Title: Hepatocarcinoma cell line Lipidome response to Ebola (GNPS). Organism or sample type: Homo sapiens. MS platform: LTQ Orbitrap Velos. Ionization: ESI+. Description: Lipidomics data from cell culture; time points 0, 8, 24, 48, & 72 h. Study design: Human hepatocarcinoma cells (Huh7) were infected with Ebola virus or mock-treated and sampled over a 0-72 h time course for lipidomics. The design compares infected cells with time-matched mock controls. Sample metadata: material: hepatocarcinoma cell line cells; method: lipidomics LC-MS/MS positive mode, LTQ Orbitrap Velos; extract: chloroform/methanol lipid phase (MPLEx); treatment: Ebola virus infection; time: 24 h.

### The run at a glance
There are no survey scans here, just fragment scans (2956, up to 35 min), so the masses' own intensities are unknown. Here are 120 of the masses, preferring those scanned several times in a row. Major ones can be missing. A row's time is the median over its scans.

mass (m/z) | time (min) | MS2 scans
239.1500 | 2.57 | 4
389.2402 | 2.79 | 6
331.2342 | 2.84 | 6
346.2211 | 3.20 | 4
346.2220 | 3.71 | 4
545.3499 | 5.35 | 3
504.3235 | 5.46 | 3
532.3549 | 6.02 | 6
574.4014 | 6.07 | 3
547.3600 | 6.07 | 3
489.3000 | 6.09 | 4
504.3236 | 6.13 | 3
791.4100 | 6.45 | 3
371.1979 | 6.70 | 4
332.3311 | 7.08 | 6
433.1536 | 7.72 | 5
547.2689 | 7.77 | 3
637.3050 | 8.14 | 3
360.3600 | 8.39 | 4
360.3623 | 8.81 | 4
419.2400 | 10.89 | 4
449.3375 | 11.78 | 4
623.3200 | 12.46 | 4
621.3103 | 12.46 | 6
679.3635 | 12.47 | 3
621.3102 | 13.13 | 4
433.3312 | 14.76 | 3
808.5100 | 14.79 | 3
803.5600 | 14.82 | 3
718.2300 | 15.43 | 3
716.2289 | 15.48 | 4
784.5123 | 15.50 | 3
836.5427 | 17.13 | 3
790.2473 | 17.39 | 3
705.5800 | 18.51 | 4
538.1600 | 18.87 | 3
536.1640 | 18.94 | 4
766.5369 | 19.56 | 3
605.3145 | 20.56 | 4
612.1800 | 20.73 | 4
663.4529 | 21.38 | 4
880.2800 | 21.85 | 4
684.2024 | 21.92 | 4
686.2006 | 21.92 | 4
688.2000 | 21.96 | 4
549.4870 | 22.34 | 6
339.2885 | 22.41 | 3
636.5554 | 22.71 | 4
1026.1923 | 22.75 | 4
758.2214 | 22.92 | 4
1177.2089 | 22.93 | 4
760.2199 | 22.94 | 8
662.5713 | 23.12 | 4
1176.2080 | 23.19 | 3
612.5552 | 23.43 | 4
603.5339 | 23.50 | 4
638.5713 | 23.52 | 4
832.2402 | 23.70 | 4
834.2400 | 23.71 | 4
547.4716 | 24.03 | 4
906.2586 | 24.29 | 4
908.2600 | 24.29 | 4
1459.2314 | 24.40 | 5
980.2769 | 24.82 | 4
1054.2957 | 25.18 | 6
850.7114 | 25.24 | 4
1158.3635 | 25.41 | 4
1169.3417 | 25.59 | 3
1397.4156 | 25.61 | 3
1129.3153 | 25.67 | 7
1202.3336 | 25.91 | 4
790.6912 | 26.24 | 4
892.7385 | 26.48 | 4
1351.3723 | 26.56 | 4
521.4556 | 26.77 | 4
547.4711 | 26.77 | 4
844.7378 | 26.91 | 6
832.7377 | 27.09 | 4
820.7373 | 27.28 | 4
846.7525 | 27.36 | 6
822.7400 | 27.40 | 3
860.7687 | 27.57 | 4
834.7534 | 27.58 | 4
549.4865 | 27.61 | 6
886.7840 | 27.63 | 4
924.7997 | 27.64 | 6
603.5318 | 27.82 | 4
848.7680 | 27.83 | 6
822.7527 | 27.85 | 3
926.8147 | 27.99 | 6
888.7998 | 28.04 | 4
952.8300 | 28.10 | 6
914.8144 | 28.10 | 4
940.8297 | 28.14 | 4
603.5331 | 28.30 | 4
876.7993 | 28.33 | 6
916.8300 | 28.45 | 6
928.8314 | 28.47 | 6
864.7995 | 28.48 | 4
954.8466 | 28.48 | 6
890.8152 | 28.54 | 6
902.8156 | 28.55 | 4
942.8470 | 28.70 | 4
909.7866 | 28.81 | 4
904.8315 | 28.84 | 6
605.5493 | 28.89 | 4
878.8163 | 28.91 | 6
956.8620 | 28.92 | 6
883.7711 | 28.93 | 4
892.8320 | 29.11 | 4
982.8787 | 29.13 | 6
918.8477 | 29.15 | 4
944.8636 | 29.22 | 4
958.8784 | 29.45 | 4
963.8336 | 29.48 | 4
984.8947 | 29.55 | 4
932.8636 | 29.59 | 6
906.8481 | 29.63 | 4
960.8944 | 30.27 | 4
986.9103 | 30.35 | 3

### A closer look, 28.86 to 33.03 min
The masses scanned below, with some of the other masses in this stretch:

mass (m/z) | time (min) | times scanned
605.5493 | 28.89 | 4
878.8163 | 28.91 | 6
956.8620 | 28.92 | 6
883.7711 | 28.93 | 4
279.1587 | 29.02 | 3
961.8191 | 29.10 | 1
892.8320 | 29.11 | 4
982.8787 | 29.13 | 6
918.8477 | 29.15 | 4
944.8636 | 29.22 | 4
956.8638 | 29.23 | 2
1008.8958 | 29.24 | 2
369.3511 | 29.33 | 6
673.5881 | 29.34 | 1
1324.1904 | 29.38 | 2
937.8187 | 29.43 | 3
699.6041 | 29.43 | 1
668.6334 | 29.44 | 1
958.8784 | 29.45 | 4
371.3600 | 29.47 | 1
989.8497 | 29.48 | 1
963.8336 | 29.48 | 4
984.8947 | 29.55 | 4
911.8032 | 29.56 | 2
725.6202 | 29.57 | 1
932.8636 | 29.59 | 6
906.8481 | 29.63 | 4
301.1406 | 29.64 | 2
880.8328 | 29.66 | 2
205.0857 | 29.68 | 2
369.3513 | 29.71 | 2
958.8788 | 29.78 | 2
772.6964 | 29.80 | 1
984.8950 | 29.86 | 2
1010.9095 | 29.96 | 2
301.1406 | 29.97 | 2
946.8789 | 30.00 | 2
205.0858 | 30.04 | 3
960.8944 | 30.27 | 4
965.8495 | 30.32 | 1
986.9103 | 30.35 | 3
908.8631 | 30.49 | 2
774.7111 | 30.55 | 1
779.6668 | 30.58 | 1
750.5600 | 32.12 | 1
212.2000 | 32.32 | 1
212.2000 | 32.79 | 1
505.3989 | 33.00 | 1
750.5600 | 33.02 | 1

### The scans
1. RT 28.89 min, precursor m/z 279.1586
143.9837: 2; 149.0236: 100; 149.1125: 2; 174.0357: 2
C16H23O4+; most likely C16H22O4 as [M+H]+. No structure assigned. (p = 0.77). Likely class: Benzene and substituted derivatives.
Candidates for C16H22O4 [M+H]+, with the chance of each:
- 0.27 Dibutyl phthalate, CCCCOC(=O)c1ccccc1C(=O)OCCCC
- 0.06 Octyl hydrogen phthalate, CCCCCCCCOC(=O)c1ccccc1C(=O)O
- 0.06 Diisobutyl phthalate, CC(C)COC(=O)c1ccccc1C(=O)OCC(C)C
- 0.61 something else
Assigned peaks:
- 149.0236 = C8H5O3+

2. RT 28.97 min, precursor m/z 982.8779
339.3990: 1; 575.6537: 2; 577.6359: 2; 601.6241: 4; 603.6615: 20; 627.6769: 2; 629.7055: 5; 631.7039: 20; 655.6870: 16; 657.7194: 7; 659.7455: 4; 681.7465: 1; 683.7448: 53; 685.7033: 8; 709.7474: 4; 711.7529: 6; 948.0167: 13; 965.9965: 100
Tentative composition C63H116NO6+. This scan alone may not settle the call. Some main peaks are unassigned, so the spectrum may be mixed.

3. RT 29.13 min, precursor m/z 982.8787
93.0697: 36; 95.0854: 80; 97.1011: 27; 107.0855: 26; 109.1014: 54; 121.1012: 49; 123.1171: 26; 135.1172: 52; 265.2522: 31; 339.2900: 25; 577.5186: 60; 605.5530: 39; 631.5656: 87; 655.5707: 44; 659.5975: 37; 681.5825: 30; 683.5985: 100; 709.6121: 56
Composition C63H116NO6+; not identified further. (p = 1.00). Likely class: Glycerolipids.
Assigned peaks:
- 709.6121 = C47H81O4+
- 683.5985 = C45H79O4+
- 681.5825 = C45H77O4+
- 659.5975 = C43H79O4+
- 631.5656 = C41H75O4+
- 577.5186 = C37H69O4+
- 339.2900 = C21H39O3+
- 265.2522 = C18H33O+
- 135.1172 = C10H15+
- 123.1171 = C9H15+
- 121.1012 = C9H13+
- 109.1014 = C8H13+
- 107.0855 = C8H11+
- 97.1011 = C7H13+
- 95.0854 = C7H11+
- 93.0697 = C7H9+

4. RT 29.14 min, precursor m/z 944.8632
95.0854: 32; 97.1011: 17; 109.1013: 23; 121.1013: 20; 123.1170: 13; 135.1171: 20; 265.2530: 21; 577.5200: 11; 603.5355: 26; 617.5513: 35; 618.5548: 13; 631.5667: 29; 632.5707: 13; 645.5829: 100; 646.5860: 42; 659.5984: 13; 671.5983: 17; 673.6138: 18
Level 3: TG 57:3 | C60H110O6 | [M+NH4]+.
Assigned peaks:
- 673.6138 = C44H81O4+
- 671.5983 = C44H79O4+
- 659.5984 = C43H79O4+
- 645.5829 = C42H77O4+
- 631.5667 = C41H75O4+
- 617.5513 = C40H73O4+
- 603.5355 = C39H71O4+
- 577.5200 = C37H69O4+
- 265.2530 = C18H33O+
- 135.1171 = C10H15+
- 123.1170 = C9H15+
- 121.1013 = C9H13+
- 109.1013 = C8H13+
- 97.1011 = C7H13+
- 95.0854 = C7H11+

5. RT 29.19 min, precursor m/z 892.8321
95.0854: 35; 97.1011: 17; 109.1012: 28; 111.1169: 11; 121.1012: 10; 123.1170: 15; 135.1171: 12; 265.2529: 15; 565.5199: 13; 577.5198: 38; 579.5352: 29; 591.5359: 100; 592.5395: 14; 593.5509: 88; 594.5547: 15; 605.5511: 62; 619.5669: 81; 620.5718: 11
triacylglycerol; TG 53:1; C56H106O6; [M+NH4]+.
Assigned peaks:
- 619.5669 = C40H75O4+
- 605.5511 = C39H73O4+
- 593.5509 = C38H73O4+
- 591.5359 = C38H71O4+
- 579.5352 = C37H71O4+
- 577.5198 = C37H69O4+
- 565.5199 = C36H69O4+
- 265.2529 = C18H33O+
- 135.1171 = C10H15+
- 123.1170 = C9H15+
- 121.1012 = C9H13+
- 111.1169 = C8H15+
- 109.1012 = C8H13+
- 97.1011 = C7H13+
- 95.0854 = C7H11+

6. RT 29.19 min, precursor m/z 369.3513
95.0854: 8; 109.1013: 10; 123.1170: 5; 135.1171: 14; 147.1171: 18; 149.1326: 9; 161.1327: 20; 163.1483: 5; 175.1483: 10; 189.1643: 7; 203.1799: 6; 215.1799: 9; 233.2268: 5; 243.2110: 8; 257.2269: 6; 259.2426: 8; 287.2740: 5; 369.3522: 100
Composition C27H45+; not identified further. (p = 1.00). Likely class: Steroids and steroid derivatives.
Assigned peaks:
- 369.3522 = precursor
- 287.2740 = C21H35+
- 259.2426 = C19H31+
- 257.2269 = C19H29+
- 243.2110 = C18H27+
- 233.2268 = C17H29+
- 215.1799 = C16H23+
- 203.1799 = C15H23+
- 189.1643 = C14H21+
- 175.1483 = C13H19+
- 163.1483 = C12H19+
- 161.1327 = C12H17+
- 149.1326 = C11H17+
- 147.1171 = C11H15+
- 135.1171 = C10H15+
- 123.1170 = C9H15+
- 109.1013 = C8H13+
- 95.0854 = C7H11+

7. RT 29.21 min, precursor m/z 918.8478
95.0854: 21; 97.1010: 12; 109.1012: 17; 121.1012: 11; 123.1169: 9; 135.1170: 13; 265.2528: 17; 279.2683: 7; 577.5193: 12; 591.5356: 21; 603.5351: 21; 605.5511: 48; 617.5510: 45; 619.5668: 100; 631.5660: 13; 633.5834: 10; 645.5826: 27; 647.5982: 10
Level 3: TG 55:2 | C58H108O6 | [M+NH4]+.
Assigned peaks:
- 647.5982 = C42H79O4+
- 645.5826 = C42H77O4+
- 633.5834 = C41H77O4+
- 631.5660 = C41H75O4+
- 619.5668 = C40H75O4+
- 617.5510 = C40H73O4+
- 605.5511 = C39H73O4+
- 603.5351 = C39H71O4+
- 591.5356 = C38H71O4+
- 577.5193 = C37H69O4+
- 279.2683 = C19H35O+
- 265.2528 = C18H33O+
- 135.1170 = C10H15+
- 123.1169 = C9H15+
- 121.1012 = C9H13+
- 109.1012 = C8H13+
- 97.1010 = C7H13+
- 95.0854 = C7H11+

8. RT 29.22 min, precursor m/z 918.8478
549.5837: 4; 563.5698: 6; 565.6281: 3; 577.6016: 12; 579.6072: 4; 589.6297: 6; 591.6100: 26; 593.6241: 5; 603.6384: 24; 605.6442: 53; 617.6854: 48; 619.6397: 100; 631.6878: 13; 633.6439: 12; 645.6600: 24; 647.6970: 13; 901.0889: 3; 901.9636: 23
Composition C58H112NO6+; not identified further. (p = 0.97). Likely class: Glycerolipids.
Assigned peaks:
- 619.6397 = C42H83O2+
- 593.6241 = C40H81O2+
- 591.6100 = C40H79O2+
- 589.6297 = C41H81O+
- 579.6072 = C39H79O2+

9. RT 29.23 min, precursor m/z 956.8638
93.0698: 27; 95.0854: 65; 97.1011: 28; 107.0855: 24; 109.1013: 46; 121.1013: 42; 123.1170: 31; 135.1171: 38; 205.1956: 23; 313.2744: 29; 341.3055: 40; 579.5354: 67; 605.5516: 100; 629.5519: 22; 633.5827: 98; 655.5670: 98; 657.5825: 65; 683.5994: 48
triacylglycerol; TG 58:4; C61H110O6; [M+NH4]+.
Assigned peaks:
- 683.5994 = C45H79O4+
- 657.5825 = C43H77O4+
- 655.5670 = C43H75O4+
- 633.5827 = C41H77O4+
- 629.5519 = C41H73O4+
- 605.5516 = C39H73O4+
- 579.5354 = C37H71O4+
- 341.3055 = C21H41O3+
- 313.2744 = C19H37O3+
- 205.1956 = C15H25+
- 135.1171 = C10H15+
- 123.1170 = C9H15+
- 121.1013 = C9H13+
- 109.1013 = C8H13+
- 107.0855 = C8H11+
- 97.1011 = C7H13+
- 95.0854 = C7H11+
- 93.0698 = C7H9+

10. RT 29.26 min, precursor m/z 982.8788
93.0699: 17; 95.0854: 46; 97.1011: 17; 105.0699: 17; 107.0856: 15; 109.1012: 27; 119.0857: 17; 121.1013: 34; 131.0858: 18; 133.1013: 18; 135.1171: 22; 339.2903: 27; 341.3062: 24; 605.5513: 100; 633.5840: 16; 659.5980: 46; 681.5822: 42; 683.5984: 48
[M+NH4]+ of TG 60:5, C63H112O6 (rule-based lipid annotation). Sum composition; the individual chains are not resolved.
Assigned peaks:
- 683.5984 = C45H79O4+
- 681.5822 = C45H77O4+
- 659.5980 = C43H79O4+
- 633.5840 = C41H77O4+
- 605.5513 = C39H73O4+
- 341.3062 = C21H41O3+
- 339.2903 = C21H39O3+
- 135.1171 = C10H15+
- 133.1013 = C10H13+
- 131.0858 = C10H11+
- 121.1013 = C9H13+
- 119.0857 = C9H11+
- 109.1012 = C8H13+
- 107.0856 = C8H11+
- 105.0699 = C8H9+
- 97.1011 = C7H13+
- 95.0854 = C7H11+
- 93.0699 = C7H9+

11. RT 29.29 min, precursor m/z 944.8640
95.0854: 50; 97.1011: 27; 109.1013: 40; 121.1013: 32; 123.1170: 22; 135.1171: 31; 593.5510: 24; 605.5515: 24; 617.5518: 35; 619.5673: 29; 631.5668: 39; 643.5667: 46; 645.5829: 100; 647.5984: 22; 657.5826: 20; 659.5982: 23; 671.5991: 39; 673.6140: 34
Lipid: TG 57:3 (C60H110O6, [M+NH4]+). Sum composition; the individual chains are not resolved.
Assigned peaks:
- 673.6140 = C44H81O4+
- 671.5991 = C44H79O4+
- 659.5982 = C43H79O4+
- 657.5826 = C43H77O4+
- 647.5984 = C42H79O4+
- 645.5829 = C42H77O4+
- 643.5667 = C42H75O4+
- 631.5668 = C41H75O4+
- 619.5673 = C40H75O4+
- 617.5518 = C40H73O4+
- 605.5515 = C39H73O4+
- 593.5510 = C38H73O4+
- 135.1171 = C10H15+
- 123.1170 = C9H15+
- 121.1013 = C9H13+
- 109.1013 = C8H13+
- 97.1011 = C7H13+
- 95.0854 = C7H11+

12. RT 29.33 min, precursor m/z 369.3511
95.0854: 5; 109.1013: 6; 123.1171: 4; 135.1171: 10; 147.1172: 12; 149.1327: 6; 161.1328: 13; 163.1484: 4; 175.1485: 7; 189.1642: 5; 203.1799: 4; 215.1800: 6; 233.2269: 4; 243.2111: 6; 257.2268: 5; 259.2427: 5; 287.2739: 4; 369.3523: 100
Composition C27H45+; not identified further. (p = 1.00). Likely class: Steroids and steroid derivatives.
Assigned peaks:
- 369.3523 = precursor
- 287.2739 = C21H35+
- 259.2427 = C19H31+
- 257.2268 = C19H29+
- 243.2111 = C18H27+
- 233.2269 = C17H29+
- 215.1800 = C16H23+
- 203.1799 = C15H23+
- 189.1642 = C14H21+
- 175.1485 = C13H19+
- 163.1484 = C12H19+
- 161.1328 = C12H17+
- 149.1327 = C11H17+
- 147.1172 = C11H15+
- 135.1171 = C10H15+
- 123.1171 = C9H15+
- 109.1013 = C8H13+
- 95.0854 = C7H11+

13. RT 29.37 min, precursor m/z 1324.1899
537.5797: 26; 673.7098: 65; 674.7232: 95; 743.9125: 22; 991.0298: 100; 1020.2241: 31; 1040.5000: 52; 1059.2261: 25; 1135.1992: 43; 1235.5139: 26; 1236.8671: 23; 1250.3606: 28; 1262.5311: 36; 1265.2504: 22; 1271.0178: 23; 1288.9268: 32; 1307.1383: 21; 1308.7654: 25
Composition C90H156NaO4+; not identified further. Another ion of the same compound would help confirm this.

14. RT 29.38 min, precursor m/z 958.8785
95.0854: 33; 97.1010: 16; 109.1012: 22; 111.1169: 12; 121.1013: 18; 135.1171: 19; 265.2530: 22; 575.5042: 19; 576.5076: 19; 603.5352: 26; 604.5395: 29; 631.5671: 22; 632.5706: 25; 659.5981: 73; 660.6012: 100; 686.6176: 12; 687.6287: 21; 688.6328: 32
Level 3: TG 58:3 | C61H112O6 | [M+NH4]+. Sum composition; the individual chains are not resolved.
Assigned peaks:
- 687.6287 = C45H83O4+
- 659.5981 = C43H79O4+
- 631.5671 = C41H75O4+
- 603.5352 = C39H71O4+
- 575.5042 = C37H67O4+
- 265.2530 = C18H33O+
- 135.1171 = C10H15+
- 121.1013 = C9H13+
- 111.1169 = C8H15+
- 109.1012 = C8H13+
- 97.1010 = C7H13+
- 95.0854 = C7H11+

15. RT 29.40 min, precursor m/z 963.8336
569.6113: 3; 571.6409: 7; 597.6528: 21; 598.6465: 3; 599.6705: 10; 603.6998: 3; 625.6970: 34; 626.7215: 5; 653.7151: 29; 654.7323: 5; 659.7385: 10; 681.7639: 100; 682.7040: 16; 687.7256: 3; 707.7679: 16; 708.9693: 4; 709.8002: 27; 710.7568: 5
Elutes with scan 14, and the two masses fit one molecule, C61H112O6, as [M+NH4]+ there and [M+Na]+ here. The ion is then C61H112NaO6+.

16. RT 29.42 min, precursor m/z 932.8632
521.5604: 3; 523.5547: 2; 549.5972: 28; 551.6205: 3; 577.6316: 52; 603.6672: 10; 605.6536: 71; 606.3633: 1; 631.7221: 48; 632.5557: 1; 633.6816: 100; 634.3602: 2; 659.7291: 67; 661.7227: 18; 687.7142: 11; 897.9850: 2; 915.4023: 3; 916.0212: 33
Tentative composition C59H114NO6+.

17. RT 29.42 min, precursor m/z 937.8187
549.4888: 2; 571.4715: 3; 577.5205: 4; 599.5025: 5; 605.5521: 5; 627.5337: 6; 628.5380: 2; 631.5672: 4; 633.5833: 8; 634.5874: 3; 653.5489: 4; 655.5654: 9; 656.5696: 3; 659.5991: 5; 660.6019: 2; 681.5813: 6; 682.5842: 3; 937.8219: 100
C59H110NaO6+; most likely C59H110O6 as [M+Na]+. No structure assigned. (p = 0.89). Likely class: Glycerolipids.
Assigned peaks:
- 937.8219 = precursor
- 681.5813 = C43H78NaO4+
- 659.5991 = C43H79O4+
- 653.5489 = C41H74NaO4+
- 633.5833 = C41H77O4+
- 631.5672 = C41H75O4+
- 605.5521 = C39H73O4+
- 577.5205 = C37H69O4+
- 549.4888 = C35H65O4+

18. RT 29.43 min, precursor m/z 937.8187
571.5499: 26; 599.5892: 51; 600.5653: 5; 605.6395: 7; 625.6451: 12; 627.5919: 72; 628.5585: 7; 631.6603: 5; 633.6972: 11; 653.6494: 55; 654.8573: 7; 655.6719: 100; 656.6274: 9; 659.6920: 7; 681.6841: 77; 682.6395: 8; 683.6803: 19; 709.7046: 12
Composition C59H110NaO6+; not identified further. This scan alone may not settle the call.

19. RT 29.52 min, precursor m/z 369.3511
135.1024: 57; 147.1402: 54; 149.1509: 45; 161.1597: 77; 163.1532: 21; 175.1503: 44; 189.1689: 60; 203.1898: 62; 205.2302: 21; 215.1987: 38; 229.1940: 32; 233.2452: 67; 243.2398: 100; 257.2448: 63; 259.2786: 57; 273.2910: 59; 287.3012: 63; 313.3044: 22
Composition C27H45+; not identified further. This scan alone may not settle the call. Some main peaks are unassigned, so the spectrum may be mixed.

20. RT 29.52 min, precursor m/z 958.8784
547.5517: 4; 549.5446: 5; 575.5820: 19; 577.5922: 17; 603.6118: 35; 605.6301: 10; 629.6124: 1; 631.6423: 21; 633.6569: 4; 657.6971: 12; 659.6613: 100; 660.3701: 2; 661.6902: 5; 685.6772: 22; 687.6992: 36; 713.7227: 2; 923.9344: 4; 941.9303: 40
Tentative composition C61H116NO6+.

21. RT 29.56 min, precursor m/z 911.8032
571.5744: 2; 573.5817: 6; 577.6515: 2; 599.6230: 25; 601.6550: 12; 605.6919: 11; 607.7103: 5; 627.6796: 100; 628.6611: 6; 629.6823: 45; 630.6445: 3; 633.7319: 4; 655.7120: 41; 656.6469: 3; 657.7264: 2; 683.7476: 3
C57H108NaO6+; most likely C57H108O6 as [M+Na]+. No structure assigned. (p = 0.81) Likely class: Glycerolipids. This scan alone may not settle the call.

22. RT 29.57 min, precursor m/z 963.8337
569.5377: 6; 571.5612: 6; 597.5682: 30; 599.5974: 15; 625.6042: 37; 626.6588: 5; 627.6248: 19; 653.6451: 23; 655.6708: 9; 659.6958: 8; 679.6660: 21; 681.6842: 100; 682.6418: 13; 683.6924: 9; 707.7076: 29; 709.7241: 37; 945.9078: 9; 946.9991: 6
Appears at about the same time as scan 14, and the two masses fit one molecule, C61H112O6, as [M+NH4]+ there and [M+Na]+ here. The ion is then C61H112NaO6+.

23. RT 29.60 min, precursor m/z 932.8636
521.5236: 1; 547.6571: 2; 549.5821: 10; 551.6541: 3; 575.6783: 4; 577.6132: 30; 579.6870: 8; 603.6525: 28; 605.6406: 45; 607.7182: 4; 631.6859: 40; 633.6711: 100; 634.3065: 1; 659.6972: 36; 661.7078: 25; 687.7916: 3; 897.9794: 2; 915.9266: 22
Composition C59H114NO6+; not identified further. This scan alone may not settle the call.

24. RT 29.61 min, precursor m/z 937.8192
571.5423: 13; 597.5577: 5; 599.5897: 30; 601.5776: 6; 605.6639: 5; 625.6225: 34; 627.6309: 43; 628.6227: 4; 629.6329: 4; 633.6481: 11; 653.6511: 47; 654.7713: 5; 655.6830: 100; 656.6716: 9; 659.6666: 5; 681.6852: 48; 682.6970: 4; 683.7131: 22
Tentative composition C59H110NaO6+. This scan alone may not settle the call.

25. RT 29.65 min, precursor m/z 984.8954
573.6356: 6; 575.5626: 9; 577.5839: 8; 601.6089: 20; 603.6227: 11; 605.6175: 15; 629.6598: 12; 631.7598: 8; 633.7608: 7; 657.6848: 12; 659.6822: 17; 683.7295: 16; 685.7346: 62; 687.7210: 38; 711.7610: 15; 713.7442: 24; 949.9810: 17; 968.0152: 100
Tentative composition C63H118NO6+.

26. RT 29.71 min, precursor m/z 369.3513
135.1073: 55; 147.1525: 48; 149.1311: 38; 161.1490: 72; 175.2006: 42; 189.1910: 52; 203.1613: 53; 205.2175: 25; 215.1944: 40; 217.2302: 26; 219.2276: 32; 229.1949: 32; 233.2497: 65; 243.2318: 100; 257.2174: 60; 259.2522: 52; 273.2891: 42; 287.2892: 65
Composition C27H45+; not identified further. This scan alone may not settle the call. Some main peaks are unassigned, so the spectrum may be mixed.

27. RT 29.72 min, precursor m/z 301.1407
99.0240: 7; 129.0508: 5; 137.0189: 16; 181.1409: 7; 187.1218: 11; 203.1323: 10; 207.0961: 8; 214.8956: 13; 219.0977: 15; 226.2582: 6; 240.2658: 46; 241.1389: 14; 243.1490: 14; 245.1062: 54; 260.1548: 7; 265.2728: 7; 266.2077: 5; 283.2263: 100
Tentative composition C16H22NaO4+. This scan alone may not settle the call.

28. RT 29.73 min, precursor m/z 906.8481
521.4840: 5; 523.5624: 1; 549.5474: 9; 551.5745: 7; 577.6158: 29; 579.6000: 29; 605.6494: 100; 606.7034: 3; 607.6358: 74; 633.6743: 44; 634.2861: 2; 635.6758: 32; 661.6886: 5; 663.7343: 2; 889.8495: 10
Elutes with scan 21, and the two masses fit one molecule, C57H108O6, as [M+Na]+ there and [M+NH4]+ here. So this ion is probably C57H112NO6+.

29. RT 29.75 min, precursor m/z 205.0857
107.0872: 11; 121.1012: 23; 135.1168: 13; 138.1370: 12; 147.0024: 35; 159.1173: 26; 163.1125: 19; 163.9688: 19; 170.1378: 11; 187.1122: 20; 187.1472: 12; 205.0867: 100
Tentative composition C12H13O3+. This scan alone may not settle the call.

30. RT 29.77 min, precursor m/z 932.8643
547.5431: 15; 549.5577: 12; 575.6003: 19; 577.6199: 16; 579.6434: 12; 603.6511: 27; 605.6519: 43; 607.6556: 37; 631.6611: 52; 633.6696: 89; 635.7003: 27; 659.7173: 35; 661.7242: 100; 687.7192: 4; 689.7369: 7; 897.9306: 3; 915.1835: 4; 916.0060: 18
Tentative composition C59H114NO6+.

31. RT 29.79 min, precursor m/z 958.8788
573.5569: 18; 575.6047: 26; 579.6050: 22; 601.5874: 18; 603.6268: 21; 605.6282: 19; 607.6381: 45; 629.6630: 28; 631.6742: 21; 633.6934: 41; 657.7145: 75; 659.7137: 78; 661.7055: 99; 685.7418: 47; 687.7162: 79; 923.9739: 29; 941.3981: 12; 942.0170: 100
Tentative composition C61H116NO6+.

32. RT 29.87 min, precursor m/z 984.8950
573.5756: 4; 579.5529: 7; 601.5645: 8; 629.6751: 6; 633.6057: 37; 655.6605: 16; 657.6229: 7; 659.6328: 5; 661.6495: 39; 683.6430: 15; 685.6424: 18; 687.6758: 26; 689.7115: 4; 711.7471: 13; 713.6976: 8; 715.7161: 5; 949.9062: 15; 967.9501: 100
Tentative composition C63H118NO6+.

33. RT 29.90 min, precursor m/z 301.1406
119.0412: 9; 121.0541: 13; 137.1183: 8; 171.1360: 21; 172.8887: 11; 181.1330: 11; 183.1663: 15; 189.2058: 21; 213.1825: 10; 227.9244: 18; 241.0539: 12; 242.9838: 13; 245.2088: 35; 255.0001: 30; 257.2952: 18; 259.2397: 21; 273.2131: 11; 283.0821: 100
Tentative composition C16H22NaO4+. This scan alone may not settle the call.

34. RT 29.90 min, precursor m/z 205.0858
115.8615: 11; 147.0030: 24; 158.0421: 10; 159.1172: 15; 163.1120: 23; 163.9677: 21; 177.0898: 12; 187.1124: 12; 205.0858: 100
Tentative composition C12H13O3+. This scan alone may not settle the call.

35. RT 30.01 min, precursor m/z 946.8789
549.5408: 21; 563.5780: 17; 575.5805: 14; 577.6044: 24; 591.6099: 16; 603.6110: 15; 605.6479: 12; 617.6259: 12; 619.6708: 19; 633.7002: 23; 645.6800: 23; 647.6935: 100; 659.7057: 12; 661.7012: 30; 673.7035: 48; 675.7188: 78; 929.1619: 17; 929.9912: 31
Tentative composition C60H116NO6+.

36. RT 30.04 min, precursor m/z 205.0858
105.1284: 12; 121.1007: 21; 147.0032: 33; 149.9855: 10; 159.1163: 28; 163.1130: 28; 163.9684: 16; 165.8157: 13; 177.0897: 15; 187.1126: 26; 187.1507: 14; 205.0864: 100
Tentative composition C12H13O3+. This scan alone may not settle the call.

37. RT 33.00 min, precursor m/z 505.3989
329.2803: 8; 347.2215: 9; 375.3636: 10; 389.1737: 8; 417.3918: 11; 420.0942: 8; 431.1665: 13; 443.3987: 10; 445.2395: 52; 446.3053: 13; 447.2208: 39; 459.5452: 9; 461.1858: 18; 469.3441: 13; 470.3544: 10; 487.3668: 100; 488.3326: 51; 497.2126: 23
Tentative composition C30H53N2O4+. This scan alone may not settle the call.

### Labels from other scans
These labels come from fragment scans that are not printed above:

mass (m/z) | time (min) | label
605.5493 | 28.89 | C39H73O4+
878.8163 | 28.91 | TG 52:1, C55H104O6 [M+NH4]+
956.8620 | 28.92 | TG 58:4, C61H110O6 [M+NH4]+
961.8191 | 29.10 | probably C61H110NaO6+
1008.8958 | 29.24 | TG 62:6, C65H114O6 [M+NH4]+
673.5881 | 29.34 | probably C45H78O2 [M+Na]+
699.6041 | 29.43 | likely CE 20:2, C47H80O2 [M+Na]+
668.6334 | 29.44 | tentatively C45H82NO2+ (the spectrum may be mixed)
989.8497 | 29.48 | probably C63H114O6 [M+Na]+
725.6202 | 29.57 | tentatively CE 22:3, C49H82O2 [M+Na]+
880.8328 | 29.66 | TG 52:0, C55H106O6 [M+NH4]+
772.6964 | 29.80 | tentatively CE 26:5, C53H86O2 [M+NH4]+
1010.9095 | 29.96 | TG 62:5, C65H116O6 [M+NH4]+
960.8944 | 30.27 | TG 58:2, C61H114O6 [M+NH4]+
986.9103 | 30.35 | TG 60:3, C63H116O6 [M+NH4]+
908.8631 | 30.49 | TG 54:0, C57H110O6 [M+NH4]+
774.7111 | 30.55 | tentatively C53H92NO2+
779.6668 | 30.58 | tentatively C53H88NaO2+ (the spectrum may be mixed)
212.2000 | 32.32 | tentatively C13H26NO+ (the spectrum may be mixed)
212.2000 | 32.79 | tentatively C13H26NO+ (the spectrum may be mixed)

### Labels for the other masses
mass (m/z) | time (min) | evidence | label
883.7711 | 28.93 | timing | probably [M+Na]+ of the molecule that gives 878.8163 (TG 52:1)
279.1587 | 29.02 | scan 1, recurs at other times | probably C16H22O4 [M+H]+ (perhaps background, or a peak's tail)
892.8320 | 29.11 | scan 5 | TG 53:1, C56H106O6 [M+NH4]+
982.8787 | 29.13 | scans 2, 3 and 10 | TG 60:5, C63H112O6 [M+NH4]+
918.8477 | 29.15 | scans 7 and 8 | TG 55:2, C58H108O6 [M+NH4]+
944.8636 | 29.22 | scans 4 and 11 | TG 57:3, C60H110O6 [M+NH4]+
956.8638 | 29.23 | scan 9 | TG 58:4, C61H110O6 [M+NH4]+
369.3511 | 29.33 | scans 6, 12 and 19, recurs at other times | C27H45+ (perhaps background, or a peak's tail)
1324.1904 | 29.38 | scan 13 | probably C90H156NaO4+
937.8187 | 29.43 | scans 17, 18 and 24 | probably C59H110O6 [M+Na]+
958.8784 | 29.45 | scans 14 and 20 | TG 58:3, C61H112O6 [M+NH4]+
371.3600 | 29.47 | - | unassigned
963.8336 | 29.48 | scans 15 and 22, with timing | probably [M+Na]+ of the molecule that gives 958.8784 (TG 58:3)
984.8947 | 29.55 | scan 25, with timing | probably [M+NH4]+ of the molecule that gives 989.8497 (C63H114O6)
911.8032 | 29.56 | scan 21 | probably C57H108O6 [M+Na]+
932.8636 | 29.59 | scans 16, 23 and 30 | tentatively C59H114NO6+
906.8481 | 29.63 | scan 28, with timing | probably [M+NH4]+ of the molecule that gives 911.8032 (C57H108O6)
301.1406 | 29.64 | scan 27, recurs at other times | tentatively C16H22NaO4+ (perhaps background, or a peak's tail)
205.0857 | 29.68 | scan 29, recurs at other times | tentatively C12H13O3+ (perhaps background, or a peak's tail)
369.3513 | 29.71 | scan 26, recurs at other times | probably C27H45+ (the spectrum may be mixed) (perhaps background, or a peak's tail)
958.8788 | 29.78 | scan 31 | tentatively C61H116NO6+
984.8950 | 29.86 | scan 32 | tentatively C63H118NO6+
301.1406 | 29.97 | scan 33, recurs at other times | tentatively C16H22NaO4+ (perhaps background, or a peak's tail)
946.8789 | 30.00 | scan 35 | tentatively C60H116NO6+
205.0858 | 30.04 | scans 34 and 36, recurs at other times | tentatively C12H13O3+ (perhaps background, or a peak's tail)
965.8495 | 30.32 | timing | probably [M+Na]+ of the molecule that gives 960.8944 (TG 58:2)
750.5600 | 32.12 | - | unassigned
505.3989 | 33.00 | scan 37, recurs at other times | tentatively C30H53N2O4+ (perhaps background, or a peak's tail)
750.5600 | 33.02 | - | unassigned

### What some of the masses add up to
- At 28.91 min, 2 masses probably come from one molecule, TG 52:1 (C55H104O6): 878.8163 [M+NH4]+ and 883.7711 [M+Na]+.
- At 29.45 min, 2 masses probably come from one molecule, TG 58:3 (C61H112O6): 958.8784 [M+NH4]+ and 963.8336 [M+Na]+.
- At 29.48 min, 2 masses probably come from one molecule, C63H114O6: 989.8497 [M+Na]+ and 984.8947 [M+NH4]+.
- At 29.56 min, 2 masses probably come from one molecule, C57H108O6: 911.8032 [M+Na]+ and 906.8481 [M+NH4]+.
- At 30.27 min, 2 masses probably come from one molecule, TG 58:2 (C61H114O6): 960.8944 [M+NH4]+ and 965.8495 [M+Na]+.